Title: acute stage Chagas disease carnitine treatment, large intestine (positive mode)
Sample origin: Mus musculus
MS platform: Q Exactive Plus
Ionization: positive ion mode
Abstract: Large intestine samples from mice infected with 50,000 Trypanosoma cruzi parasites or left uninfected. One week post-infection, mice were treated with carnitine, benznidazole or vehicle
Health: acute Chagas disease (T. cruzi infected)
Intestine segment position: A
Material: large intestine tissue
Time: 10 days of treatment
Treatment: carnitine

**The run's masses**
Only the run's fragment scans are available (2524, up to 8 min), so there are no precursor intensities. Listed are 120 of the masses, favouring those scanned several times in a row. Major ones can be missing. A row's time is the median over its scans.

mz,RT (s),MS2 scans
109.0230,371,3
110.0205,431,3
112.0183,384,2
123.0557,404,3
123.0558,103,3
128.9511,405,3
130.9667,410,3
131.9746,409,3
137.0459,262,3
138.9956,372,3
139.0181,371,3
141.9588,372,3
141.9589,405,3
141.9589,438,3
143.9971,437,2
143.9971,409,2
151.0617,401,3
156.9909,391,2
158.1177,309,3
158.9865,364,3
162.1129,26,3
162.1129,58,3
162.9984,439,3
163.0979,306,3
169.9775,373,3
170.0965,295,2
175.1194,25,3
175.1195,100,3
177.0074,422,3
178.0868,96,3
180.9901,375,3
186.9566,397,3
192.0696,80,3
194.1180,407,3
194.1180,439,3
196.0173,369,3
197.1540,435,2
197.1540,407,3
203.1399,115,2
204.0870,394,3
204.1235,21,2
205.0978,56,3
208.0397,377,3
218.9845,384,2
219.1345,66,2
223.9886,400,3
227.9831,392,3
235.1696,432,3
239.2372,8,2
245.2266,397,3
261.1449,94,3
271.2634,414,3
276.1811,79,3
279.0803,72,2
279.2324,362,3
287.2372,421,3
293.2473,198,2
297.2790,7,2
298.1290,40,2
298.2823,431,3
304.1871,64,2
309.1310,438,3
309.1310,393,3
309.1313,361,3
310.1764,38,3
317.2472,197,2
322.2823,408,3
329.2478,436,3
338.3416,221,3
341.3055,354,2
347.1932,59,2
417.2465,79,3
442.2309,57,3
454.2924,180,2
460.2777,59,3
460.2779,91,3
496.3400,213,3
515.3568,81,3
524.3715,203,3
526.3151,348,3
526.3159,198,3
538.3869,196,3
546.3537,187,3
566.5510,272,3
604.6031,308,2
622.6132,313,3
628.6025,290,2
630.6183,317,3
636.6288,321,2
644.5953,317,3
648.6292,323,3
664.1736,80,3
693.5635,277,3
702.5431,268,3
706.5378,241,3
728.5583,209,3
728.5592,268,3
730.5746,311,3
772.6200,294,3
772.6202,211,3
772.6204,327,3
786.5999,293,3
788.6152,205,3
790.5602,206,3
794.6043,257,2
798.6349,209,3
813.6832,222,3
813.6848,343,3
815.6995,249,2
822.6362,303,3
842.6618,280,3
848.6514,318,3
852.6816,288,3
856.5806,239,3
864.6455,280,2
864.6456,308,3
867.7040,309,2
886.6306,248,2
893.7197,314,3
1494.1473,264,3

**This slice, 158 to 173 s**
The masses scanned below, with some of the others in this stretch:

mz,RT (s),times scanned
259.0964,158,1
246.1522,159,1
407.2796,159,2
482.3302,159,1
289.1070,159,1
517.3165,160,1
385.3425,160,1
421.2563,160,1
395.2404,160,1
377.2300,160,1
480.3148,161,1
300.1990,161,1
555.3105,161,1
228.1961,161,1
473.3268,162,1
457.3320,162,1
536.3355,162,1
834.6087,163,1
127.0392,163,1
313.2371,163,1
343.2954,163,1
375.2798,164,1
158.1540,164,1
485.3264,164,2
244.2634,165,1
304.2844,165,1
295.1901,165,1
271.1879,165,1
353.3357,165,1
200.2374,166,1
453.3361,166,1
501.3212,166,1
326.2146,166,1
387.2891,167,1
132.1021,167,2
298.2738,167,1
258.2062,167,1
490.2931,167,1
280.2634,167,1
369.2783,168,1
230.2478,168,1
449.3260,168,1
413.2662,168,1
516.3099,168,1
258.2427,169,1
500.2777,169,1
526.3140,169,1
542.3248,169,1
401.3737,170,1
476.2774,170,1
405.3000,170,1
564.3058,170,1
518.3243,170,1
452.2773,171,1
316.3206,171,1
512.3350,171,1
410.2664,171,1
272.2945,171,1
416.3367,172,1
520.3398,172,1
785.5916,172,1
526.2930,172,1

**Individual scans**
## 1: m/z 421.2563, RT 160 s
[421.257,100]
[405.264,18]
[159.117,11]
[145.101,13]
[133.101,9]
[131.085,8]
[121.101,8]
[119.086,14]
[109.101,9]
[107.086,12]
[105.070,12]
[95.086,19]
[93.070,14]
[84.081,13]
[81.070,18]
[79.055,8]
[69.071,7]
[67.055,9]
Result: By mass alone: 159.117 C12H15+, 145.101 C11H13+, 133.101 C10H13+, 131.085 C10H11+, 121.101 C9H13+, 119.086 C9H11+, 109.101 C8H13+, 107.086 C8H11+, 105.070 C8H9+, 95.086 C7H11+, 93.070 C7H9+, 84.081 C5H10N+, 81.070 C6H9+, 79.055 C6H7+, 69.071 C5H9+, 67.055 C5H7+. No confident formula. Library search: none.

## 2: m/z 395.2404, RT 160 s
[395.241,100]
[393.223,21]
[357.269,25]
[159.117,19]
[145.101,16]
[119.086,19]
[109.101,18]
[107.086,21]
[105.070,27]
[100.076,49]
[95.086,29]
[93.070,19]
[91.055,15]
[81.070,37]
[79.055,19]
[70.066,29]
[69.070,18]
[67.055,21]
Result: By mass alone: 159.117 C12H15+, 145.101 C11H13+, 119.086 C9H11+, 109.101 C8H13+, 107.086 C8H11+, 105.070 C8H9+, 100.076 C5H10NO+, 95.086 C7H11+, 93.070 C7H9+, 91.055 C7H7+, 81.070 C6H9+, 79.055 C6H7+, 70.066 C4H8N+, 69.070 C5H9+, 67.055 C5H7+. No confident formula. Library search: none.

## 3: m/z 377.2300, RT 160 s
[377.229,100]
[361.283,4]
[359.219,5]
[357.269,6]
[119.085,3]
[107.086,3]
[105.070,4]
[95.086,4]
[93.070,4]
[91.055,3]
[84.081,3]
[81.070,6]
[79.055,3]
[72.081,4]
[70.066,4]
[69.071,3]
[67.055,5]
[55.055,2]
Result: Neutral losses: H2O to 359.219. By mass alone: 119.085 C9H11+, 107.086 C8H11+, 105.070 C8H9+, 95.086 C7H11+, 93.070 C7H9+, 91.055 C7H7+, 84.081 C5H10N+, 81.070 C6H9+, 79.055 C6H7+, 72.081 C4H10N+, 70.066 C4H8N+, 69.071 C5H9+, 67.055 C5H7+, 55.055 C4H7+. No confident formula. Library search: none.

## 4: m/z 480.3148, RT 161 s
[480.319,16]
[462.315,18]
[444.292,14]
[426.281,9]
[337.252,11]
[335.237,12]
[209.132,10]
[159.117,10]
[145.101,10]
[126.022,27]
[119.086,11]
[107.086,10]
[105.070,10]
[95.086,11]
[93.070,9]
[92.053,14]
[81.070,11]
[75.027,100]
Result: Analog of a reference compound (CSCCNC1CCC2(C)C(C1)CC(O)C1C2CC(O)C2(C)C(C(C)CCC(=O)O)CCC12); mass difference -2.0157, -H2. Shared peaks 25, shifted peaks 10. Likely C27H45NO4S, observed as [M+H]+. The scaffold is a hypothesis.
Peak assignments: 75.027 C3H7S+ | 81.070 C6H9+ | 92.053 C3H10NS+ | 93.070 C7H9+ | 95.086 C7H11+ | 105.070 C8H9+ | 107.086 C8H11+ | 119.086 C9H11+ | 145.101 C11H13+ | 159.117 C12H15+ | 209.132 C16H17+ | 335.237 C24H31O+ | 337.252 C24H33O+ | 444.292 C27H42NO2S+ (loss of 2 H2O) | 480.319 C27H46NO4S+ (precursor)

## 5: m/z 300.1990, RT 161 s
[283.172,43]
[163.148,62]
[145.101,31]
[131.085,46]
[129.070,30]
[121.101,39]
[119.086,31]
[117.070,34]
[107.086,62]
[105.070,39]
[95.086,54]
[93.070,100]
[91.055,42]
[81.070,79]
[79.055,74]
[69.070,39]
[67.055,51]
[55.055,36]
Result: The ion is C16H30NO2S+. Estimated probability 0.95.
Peak assignments: 55.055 C4H7+ | 67.055 C5H7+ | 69.070 C5H9+ | 79.055 C6H7+ | 81.070 C6H9+ | 91.055 C7H7+ | 93.070 C7H9+ | 95.086 C7H11+ | 105.070 C8H9+ | 107.086 C8H11+ | 117.070 C9H9+ | 119.086 C9H11+ | 121.101 C9H13+ | 129.070 C10H9+ | 131.085 C10H11+ | 145.101 C11H13+ | 163.148 C12H19+ | 283.172 C16H27O2S+ (loss of NH3)

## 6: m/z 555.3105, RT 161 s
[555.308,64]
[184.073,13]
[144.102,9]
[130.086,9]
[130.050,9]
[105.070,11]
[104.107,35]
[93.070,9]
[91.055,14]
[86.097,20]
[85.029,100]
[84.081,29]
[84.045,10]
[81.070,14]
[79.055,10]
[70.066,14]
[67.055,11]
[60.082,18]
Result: Tentative composition C26H48N2NaO7S+. Another ion of the same compound would help confirm this. Estimated probability 0.68.
Peak assignments: 60.082 C3H10N+ | 67.055 C5H7+ | 70.066 C4H8N+ | 79.055 C6H7+ | 81.070 C6H9+ | 84.045 C4H6NO+ | 84.081 C5H10N+ | 85.029 C4H5O2+ | 86.097 C5H12N+ | 91.055 C7H7+ | 93.070 C7H9+ | 104.107 C5H14NO+ | 105.070 C8H9+ | 130.050 C5H8NO3+ | 130.086 C6H12NO2+ | 144.102 C7H14NO2+ | 555.308 C26H48N2NaO7S+ (precursor)

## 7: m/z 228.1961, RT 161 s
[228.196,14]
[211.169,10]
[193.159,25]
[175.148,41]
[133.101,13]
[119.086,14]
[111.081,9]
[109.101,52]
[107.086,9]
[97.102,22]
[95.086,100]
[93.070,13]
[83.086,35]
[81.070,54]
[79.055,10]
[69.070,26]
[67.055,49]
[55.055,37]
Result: The ion is C13H26NO2+. Estimated probability 1.00.
Peak assignments: 55.055 C4H7+ | 67.055 C5H7+ | 69.070 C5H9+ | 79.055 C6H7+ | 81.070 C6H9+ | 83.086 C6H11+ | 93.070 C7H9+ | 95.086 C7H11+ | 97.102 C7H13+ | 107.086 C8H11+ | 109.101 C8H13+ | 111.081 C7H11O+ | 119.086 C9H11+ | 133.101 C10H13+ | 175.148 C13H19+ (loss of 2 H2O + NH3) | 193.159 C13H21O+ (loss of H2O + NH3) | 211.169 C13H23O2+ (loss of NH3) | 228.196 C13H26NO2+ (precursor)

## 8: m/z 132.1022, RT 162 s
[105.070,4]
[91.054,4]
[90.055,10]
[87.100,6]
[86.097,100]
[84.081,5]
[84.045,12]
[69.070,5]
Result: Tentatively Leucine, CC(C)CC(N)C(=O)O or a related isomer (C6H13NO2, [M+H]+). Estimated probability 0.65. Likely class: Carboxylic acids and derivatives.
Peak assignments: 69.070 C5H9+ (loss of CH5NO2) | 84.045 C4H6NO+ | 84.081 C5H10N+ (loss of CH4O2) | 86.097 C5H12N+ (loss of CH2O2) | 90.055 C3H8NO2+ (loss of C3H6)

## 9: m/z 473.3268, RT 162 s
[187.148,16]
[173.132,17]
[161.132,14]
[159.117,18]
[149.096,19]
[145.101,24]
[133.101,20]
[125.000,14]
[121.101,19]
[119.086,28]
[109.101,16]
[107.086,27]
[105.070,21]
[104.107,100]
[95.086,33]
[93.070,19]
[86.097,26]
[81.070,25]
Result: By mass alone: 173.132 C13H17+, 161.132 C12H17+, 159.117 C12H15+, 145.101 C11H13+, 133.101 C10H13+, 121.101 C9H13+, 119.086 C9H11+, 109.101 C8H13+, 107.086 C8H11+, 105.070 C8H9+, 104.107 C5H14NO+, 95.086 C7H11+, 93.070 C7H9+, 86.097 C5H12N+, 81.070 C6H9+. No confident formula. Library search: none.

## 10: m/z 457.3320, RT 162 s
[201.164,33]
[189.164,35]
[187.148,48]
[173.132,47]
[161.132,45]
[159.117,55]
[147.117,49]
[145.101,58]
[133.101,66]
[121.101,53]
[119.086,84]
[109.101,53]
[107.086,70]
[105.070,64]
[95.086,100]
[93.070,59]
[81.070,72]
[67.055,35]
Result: By mass alone: 173.132 C13H17+, 161.132 C12H17+, 159.117 C12H15+, 147.117 C11H15+, 145.101 C11H13+, 133.101 C10H13+, 121.101 C9H13+, 119.086 C9H11+, 109.101 C8H13+, 107.086 C8H11+, 105.070 C8H9+, 95.086 C7H11+, 93.070 C7H9+, 81.070 C6H9+, 67.055 C5H7+. No confident formula. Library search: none.

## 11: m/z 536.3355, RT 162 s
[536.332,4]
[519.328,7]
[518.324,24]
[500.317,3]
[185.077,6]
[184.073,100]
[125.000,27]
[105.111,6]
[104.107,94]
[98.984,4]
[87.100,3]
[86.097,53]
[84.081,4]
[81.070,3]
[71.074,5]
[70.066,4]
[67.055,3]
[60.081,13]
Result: Likely formula C26H50NO8P ([M+H]+, ion C26H51NO8P+). Estimated probability 0.97. Likely class: Glycerophospholipids.
Peak assignments: 60.081 C3H10N+ | 84.081 C5H10N+ | 86.097 C5H12N+ | 104.107 C5H14NO+ | 125.000 C2H6O4P+ | 184.073 C5H15NO4P+ | 518.324 C26H49NO7P+ (loss of H2O) | 536.332 C26H51NO8P+ (precursor)

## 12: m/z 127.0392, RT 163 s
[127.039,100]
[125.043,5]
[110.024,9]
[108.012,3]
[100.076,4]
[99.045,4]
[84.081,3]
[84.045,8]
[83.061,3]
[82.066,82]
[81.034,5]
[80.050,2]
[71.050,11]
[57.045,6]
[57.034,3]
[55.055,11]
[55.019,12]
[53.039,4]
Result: Tentative composition C6H7O3+.

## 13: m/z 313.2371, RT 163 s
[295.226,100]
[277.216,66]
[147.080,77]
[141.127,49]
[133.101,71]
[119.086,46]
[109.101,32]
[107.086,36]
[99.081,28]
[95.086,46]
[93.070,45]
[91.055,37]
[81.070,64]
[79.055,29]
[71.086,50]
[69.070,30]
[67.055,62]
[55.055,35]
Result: Neutral losses: H2O to 295.226, 2 H2O to 277.216. By mass alone: 109.101 C8H13+, 107.086 C8H11+, 95.086 C7H11+, 93.070 C7H9+, 91.055 C7H7+, 81.070 C6H9+, 79.055 C6H7+, 71.086 C5H11+, 69.070 C5H9+, 67.055 C5H7+, 55.055 C4H7+. No confident formula. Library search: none.

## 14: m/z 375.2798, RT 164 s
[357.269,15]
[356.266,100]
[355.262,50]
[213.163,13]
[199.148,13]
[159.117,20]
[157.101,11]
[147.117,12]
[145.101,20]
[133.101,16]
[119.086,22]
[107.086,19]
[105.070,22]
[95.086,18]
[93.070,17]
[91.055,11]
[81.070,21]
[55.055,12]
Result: By mass alone: 159.117 C12H15+, 157.101 C12H13+, 147.117 C11H15+, 145.101 C11H13+, 133.101 C10H13+, 119.086 C9H11+, 107.086 C8H11+, 105.070 C8H9+, 95.086 C7H11+, 93.070 C7H9+, 91.055 C7H7+, 81.070 C6H9+, 55.055 C4H7+. No confident formula. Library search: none.

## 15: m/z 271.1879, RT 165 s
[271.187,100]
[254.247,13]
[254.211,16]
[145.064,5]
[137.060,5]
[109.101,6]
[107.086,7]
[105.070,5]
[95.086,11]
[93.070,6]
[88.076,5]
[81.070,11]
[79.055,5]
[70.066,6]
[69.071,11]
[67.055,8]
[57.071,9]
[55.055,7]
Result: By mass alone: 70.066 C4H8N+, 69.071 C5H9+, 67.055 C5H7+, 57.071 C4H9+, 55.055 C4H7+. No confident formula. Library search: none.

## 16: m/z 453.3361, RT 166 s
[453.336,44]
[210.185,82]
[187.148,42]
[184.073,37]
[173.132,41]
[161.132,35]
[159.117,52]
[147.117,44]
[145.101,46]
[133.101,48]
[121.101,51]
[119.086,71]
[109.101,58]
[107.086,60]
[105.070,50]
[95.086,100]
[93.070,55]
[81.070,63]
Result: By mass alone: 173.132 C13H17+, 161.132 C12H17+, 159.117 C12H15+, 147.117 C11H15+, 145.101 C11H13+, 133.101 C10H13+, 121.101 C9H13+, 119.086 C9H11+, 109.101 C8H13+, 107.086 C8H11+, 105.070 C8H9+, 95.086 C7H11+, 93.070 C7H9+, 81.070 C6H9+. No confident formula. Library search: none.

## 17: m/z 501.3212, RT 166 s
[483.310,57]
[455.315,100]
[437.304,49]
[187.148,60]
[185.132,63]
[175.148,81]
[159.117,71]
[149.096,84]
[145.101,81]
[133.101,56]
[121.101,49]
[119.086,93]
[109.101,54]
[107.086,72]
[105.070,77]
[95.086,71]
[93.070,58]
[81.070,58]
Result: Neutral losses: H2O to 483.310, CH2O2 to 455.315. By mass alone: 159.117 C12H15+, 145.101 C11H13+, 133.101 C10H13+, 121.101 C9H13+, 119.086 C9H11+, 109.101 C8H13+, 107.086 C8H11+, 105.070 C8H9+, 95.086 C7H11+, 93.070 C7H9+, 81.070 C6H9+. No confident formula. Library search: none.

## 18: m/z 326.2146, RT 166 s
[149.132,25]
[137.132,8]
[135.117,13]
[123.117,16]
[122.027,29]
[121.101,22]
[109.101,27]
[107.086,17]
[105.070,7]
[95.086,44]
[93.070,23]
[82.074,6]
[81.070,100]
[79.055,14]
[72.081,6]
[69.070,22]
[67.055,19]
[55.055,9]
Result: [M+H]+ of C18H31NO2S; best candidate, uncertain: S-farnesylcysteine, CC(C)=CCCC(C)=CCCC(C)=CCSCC(N)C(=O)O. Estimated probability 0.69. Likely class: Prenol lipids.
Peak assignments: 55.055 C4H7+ | 67.055 C5H7+ | 69.070 C5H9+ | 72.081 C4H10N+ | 79.055 C6H7+ | 81.070 C6H9+ | 93.070 C7H9+ | 95.086 C7H11+ | 105.070 C8H9+ | 107.086 C8H11+ | 109.101 C8H13+ | 121.101 C9H13+ | 122.027 C3H8NO2S+ | 123.117 C9H15+ | 135.117 C10H15+ | 137.132 C10H17+ | 149.132 C11H17+
Chance of each structure for C18H31NO2S [M+H]+: S-farnesylcysteine, CC(C)=CCCC(C)=CCCC(C)=CCSCC(N)C(=O)O, p=0.69 | CC(C)=CCCC(C)=CCCC(C)=CCNC(CS)C(=O)O, p=0.08 | other, p=0.23

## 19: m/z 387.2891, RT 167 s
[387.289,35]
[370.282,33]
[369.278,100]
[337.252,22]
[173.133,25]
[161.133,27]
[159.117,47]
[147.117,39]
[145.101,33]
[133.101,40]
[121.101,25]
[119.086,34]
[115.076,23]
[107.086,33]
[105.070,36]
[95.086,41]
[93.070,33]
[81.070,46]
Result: Neutral losses: H2O to 369.278. By mass alone: 173.133 C13H17+, 161.133 C12H17+, 159.117 C12H15+, 147.117 C11H15+, 145.101 C11H13+, 133.101 C10H13+, 121.101 C9H13+, 119.086 C9H11+, 115.076 C6H11O2+, 107.086 C8H11+, 105.070 C8H9+, 95.086 C7H11+, 93.070 C7H9+, 81.070 C6H9+. No confident formula. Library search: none.

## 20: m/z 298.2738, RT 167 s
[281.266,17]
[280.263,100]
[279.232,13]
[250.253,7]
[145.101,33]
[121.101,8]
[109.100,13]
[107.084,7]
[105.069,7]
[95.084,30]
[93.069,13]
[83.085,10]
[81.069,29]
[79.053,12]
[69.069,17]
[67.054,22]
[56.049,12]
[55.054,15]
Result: A weak lead: SPB 18:2;O2, C18H35NO2, [M+H]+. This scan alone may not settle the call. Estimated probability 0.56.
Peak assignments: 55.054 C4H7+ | 56.049 C3H6N+ | 67.054 C5H7+ | 69.069 C5H9+ | 121.101 C9H13+ | 145.101 C11H13+ | 250.253 C17H32N+ (loss of CH4O2) | 280.263 C18H34NO+ (loss of H2O)

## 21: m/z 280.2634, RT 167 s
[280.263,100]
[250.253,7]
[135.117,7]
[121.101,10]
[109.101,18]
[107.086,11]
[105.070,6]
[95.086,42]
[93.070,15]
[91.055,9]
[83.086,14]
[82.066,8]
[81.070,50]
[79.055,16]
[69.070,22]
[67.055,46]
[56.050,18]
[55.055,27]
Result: Comes out with scan 20, and together they fit one molecule, C18H35NO2, as [M+H]+ there and [M+H-H2O]+ here. A weak lead: SPB 18:2;O2, C18H35NO2, [M+H-H2O]+. Estimated probability 0.67.
Peak assignments: 55.055 C4H7+ | 56.050 C3H6N+ | 67.055 C5H7+ | 69.070 C5H9+ | 79.055 C6H7+ | 81.070 C6H9+ | 82.066 C5H8N+ | 83.086 C6H11+ | 91.055 C7H7+ | 93.070 C7H9+ | 95.086 C7H11+ | 105.070 C8H9+ | 107.086 C8H11+ | 109.101 C8H13+ | 121.101 C9H13+ | 135.117 C10H15+ | 250.253 C17H32N+ (loss of CH2O) | 280.263 C18H34NO+ (precursor)

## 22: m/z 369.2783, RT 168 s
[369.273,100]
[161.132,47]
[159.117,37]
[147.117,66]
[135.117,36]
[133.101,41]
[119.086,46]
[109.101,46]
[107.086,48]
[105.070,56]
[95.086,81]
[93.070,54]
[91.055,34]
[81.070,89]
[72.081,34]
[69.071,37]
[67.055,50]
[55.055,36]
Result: By mass alone: 161.132 C12H17+, 159.117 C12H15+, 147.117 C11H15+, 135.117 C10H15+, 133.101 C10H13+, 119.086 C9H11+, 109.101 C8H13+, 107.086 C8H11+, 105.070 C8H9+, 95.086 C7H11+, 93.070 C7H9+, 91.055 C7H7+, 81.070 C6H9+, 72.081 C4H10N+, 69.071 C5H9+, 67.055 C5H7+, 55.055 C4H7+. No confident formula. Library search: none.

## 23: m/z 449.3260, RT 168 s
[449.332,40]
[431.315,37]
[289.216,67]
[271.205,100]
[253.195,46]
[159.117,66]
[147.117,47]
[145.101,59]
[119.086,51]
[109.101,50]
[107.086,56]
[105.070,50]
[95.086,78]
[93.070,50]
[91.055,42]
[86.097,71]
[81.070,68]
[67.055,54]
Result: By mass alone: 159.117 C12H15+, 147.117 C11H15+, 145.101 C11H13+, 119.086 C9H11+, 109.101 C8H13+, 107.086 C8H11+, 105.070 C8H9+, 95.086 C7H11+, 93.070 C7H9+, 91.055 C7H7+, 86.097 C5H12N+, 81.070 C6H9+, 67.055 C5H7+. No confident formula. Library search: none.

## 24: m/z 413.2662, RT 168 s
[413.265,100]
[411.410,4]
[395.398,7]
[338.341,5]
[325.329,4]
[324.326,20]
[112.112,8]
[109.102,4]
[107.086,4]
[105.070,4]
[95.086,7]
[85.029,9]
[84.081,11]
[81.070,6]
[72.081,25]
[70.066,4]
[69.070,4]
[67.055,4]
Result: By mass alone: 112.112 C7H14N+, 109.102 C8H13+, 107.086 C8H11+, 105.070 C8H9+, 95.086 C7H11+, 85.029 C4H5O2+, 84.081 C5H10N+, 81.070 C6H9+, 72.081 C4H10N+, 70.066 C4H8N+, 69.070 C5H9+, 67.055 C5H7+. No confident formula. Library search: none.

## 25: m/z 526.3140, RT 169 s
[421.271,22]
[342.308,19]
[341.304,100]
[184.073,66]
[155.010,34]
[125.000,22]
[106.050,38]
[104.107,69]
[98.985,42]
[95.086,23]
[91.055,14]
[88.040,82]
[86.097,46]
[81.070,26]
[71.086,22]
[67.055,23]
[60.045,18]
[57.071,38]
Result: A weak lead: LPS 18:0, C24H48NO9P, [M+H]+. This scan alone may not settle the call. Estimated probability 0.63.
Peak assignments: 57.071 C4H9+ | 60.045 C2H6NO+ | 67.055 C5H7+ | 71.086 C5H11+ | 81.070 C6H9+ | 86.097 C5H12N+ | 88.040 C3H6NO2+ | 91.055 C7H7+ | 95.086 C7H11+ | 98.985 H4O4P+ | 104.107 C5H14NO+ | 106.050 C3H8NO3+ | 125.000 C2H6O4P+ | 155.010 C3H8O5P+ | 184.073 C5H15NO4P+ | 341.304 C21H41O3+ | 421.271 C21H42O6P+

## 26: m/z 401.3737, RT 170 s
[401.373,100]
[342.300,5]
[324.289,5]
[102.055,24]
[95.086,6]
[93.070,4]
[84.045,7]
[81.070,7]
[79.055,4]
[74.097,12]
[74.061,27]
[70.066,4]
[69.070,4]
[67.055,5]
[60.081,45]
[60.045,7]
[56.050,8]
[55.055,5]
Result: Neutral losses: C3H9N to 342.300. Tentative formulas, best first: C23H49N2O3+, score 0.64. If right, neutral C23H48N2O3, [M+H]+. Assuming C23H49N2O3+: fragments: 342.300 C20H40NO3+, 324.289 C20H38NO2+, 102.055 C4H8NO2+, 95.086 C7H11+, 93.070 C7H9+, 84.045 C4H6NO+, 81.070 C6H9+, 79.055 C6H7+, 74.097 C4H12N+, 74.061 C3H8NO+, 70.066 C4H8N+, 69.070 C5H9+, 67.055 C5H7+, 60.081 C3H10N+, 60.045 C2H6NO+, 56.050 C3H6N+, 55.055 C4H7+. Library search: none.

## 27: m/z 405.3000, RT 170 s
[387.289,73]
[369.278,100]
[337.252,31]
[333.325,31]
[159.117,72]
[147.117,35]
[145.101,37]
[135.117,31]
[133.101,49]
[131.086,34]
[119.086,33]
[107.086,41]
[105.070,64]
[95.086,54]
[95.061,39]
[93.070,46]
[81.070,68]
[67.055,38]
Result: Neutral losses: H2O to 387.289, 2 H2O to 369.278. By mass alone: 159.117 C12H15+, 147.117 C11H15+, 145.101 C11H13+, 135.117 C10H15+, 133.101 C10H13+, 131.086 C10H11+, 119.086 C9H11+, 107.086 C8H11+, 105.070 C8H9+, 95.086 C7H11+, 95.061 C5H7N2+, 93.070 C7H9+, 81.070 C6H9+, 67.055 C5H7+. No confident formula. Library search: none.

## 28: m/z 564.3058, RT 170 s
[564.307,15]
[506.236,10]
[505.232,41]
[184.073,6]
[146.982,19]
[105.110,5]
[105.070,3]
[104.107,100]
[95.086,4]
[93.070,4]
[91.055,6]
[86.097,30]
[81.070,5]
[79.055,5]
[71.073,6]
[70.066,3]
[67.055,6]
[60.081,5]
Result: A weak lead: LPC 20:5, C28H48NO7P, [M+Na]+. Estimated probability 0.66.
Peak assignments: 60.081 C3H10N+ | 67.055 C5H7+ | 79.055 C6H7+ | 81.070 C6H9+ | 86.097 C5H12N+ | 91.055 C7H7+ | 93.070 C7H9+ | 104.107 C5H14NO+ | 146.982 C2H5NaO4P+ | 505.232 C25H39NaO7P+ (loss of C3H9N) | 564.307 C28H48NNaO7P+ (precursor)

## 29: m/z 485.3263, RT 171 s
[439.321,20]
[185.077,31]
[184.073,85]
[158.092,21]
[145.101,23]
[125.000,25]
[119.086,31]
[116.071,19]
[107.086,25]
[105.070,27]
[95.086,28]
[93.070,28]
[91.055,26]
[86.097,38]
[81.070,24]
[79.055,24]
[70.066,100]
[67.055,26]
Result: Neutral losses: CH2O2 to 439.321. By mass alone: 158.092 C6H12N3O2+, 145.101 C11H13+, 119.086 C9H11+, 116.071 C5H10NO2+, 107.086 C8H11+, 105.070 C8H9+, 95.086 C7H11+, 93.070 C7H9+, 91.055 C7H7+, 86.097 C5H12N+, 81.070 C6H9+, 79.055 C6H7+, 70.066 C4H8N+, 67.055 C5H7+. No confident formula. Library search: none.

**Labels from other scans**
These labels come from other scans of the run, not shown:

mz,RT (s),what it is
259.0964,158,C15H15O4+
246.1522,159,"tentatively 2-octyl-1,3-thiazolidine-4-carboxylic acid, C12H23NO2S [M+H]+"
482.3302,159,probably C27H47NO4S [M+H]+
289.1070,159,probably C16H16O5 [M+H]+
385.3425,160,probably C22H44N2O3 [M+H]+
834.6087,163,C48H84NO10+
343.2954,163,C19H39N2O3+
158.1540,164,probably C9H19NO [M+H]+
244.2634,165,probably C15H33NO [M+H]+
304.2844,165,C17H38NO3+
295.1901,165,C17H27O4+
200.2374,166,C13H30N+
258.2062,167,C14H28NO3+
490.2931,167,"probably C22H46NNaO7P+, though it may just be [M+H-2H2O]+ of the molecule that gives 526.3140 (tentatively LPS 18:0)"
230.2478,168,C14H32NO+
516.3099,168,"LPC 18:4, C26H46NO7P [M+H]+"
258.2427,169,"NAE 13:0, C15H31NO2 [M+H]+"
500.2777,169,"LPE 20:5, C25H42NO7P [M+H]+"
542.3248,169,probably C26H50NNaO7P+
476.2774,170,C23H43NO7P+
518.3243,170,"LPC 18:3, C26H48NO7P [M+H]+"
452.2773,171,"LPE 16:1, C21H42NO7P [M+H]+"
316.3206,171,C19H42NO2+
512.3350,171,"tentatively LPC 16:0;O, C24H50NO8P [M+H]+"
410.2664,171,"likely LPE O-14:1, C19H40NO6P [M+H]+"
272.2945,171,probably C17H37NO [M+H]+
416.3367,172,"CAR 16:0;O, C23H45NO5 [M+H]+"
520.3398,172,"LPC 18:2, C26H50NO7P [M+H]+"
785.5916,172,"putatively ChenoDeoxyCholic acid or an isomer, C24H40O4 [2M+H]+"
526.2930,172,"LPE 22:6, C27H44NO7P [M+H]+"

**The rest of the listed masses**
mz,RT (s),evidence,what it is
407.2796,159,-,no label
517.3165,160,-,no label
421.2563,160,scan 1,no label
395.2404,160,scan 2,no label
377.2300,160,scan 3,no label
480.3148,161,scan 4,probably C27H45NO4S [M+H]+
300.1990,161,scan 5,C16H30NO2S+
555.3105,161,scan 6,tentatively C26H48N2NaO7S+
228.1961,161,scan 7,C13H26NO2+
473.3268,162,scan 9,no label
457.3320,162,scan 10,no label
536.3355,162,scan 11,probably C26H50NO8P [M+H]+
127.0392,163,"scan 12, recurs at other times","tentatively C6H7O3+ (perhaps background, or a peak's tail)"
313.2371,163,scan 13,no label
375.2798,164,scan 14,no label
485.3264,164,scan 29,no label
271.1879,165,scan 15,no label
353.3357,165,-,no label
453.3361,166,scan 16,no label
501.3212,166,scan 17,no label
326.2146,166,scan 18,"tentatively S-farnesylcysteine, C18H31NO2S [M+H]+"
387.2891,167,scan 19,no label
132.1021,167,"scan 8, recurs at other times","tentatively Leucine or an isomer, C6H13NO2 [M+H]+ (perhaps background, or a peak's tail)"
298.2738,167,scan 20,"tentatively SPB 18:2;O2, C18H35NO2 [M+H]+"
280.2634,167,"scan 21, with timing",probably [M+H-H2O]+ of the molecule that gives 298.2738 (tentatively SPB 18:2;O2)
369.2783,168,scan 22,no label
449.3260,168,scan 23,no label
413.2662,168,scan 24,no label
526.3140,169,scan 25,"tentatively LPS 18:0, C24H48NO9P [M+H]+"
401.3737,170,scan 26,no label
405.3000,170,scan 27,no label
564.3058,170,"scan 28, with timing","tentatively LPC 20:5, C28H48NO7P [M+Na]+, though it may just be [M+2Na-H]+ of the molecule that gives 520.3398 (LPC 18:2)"

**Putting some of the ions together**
- At 167 s, 2 masses probably come from one molecule, tentatively SPB 18:2;O2 (C18H35NO2): 298.2738 [M+H]+ and 280.2634 [M+H-H2O]+.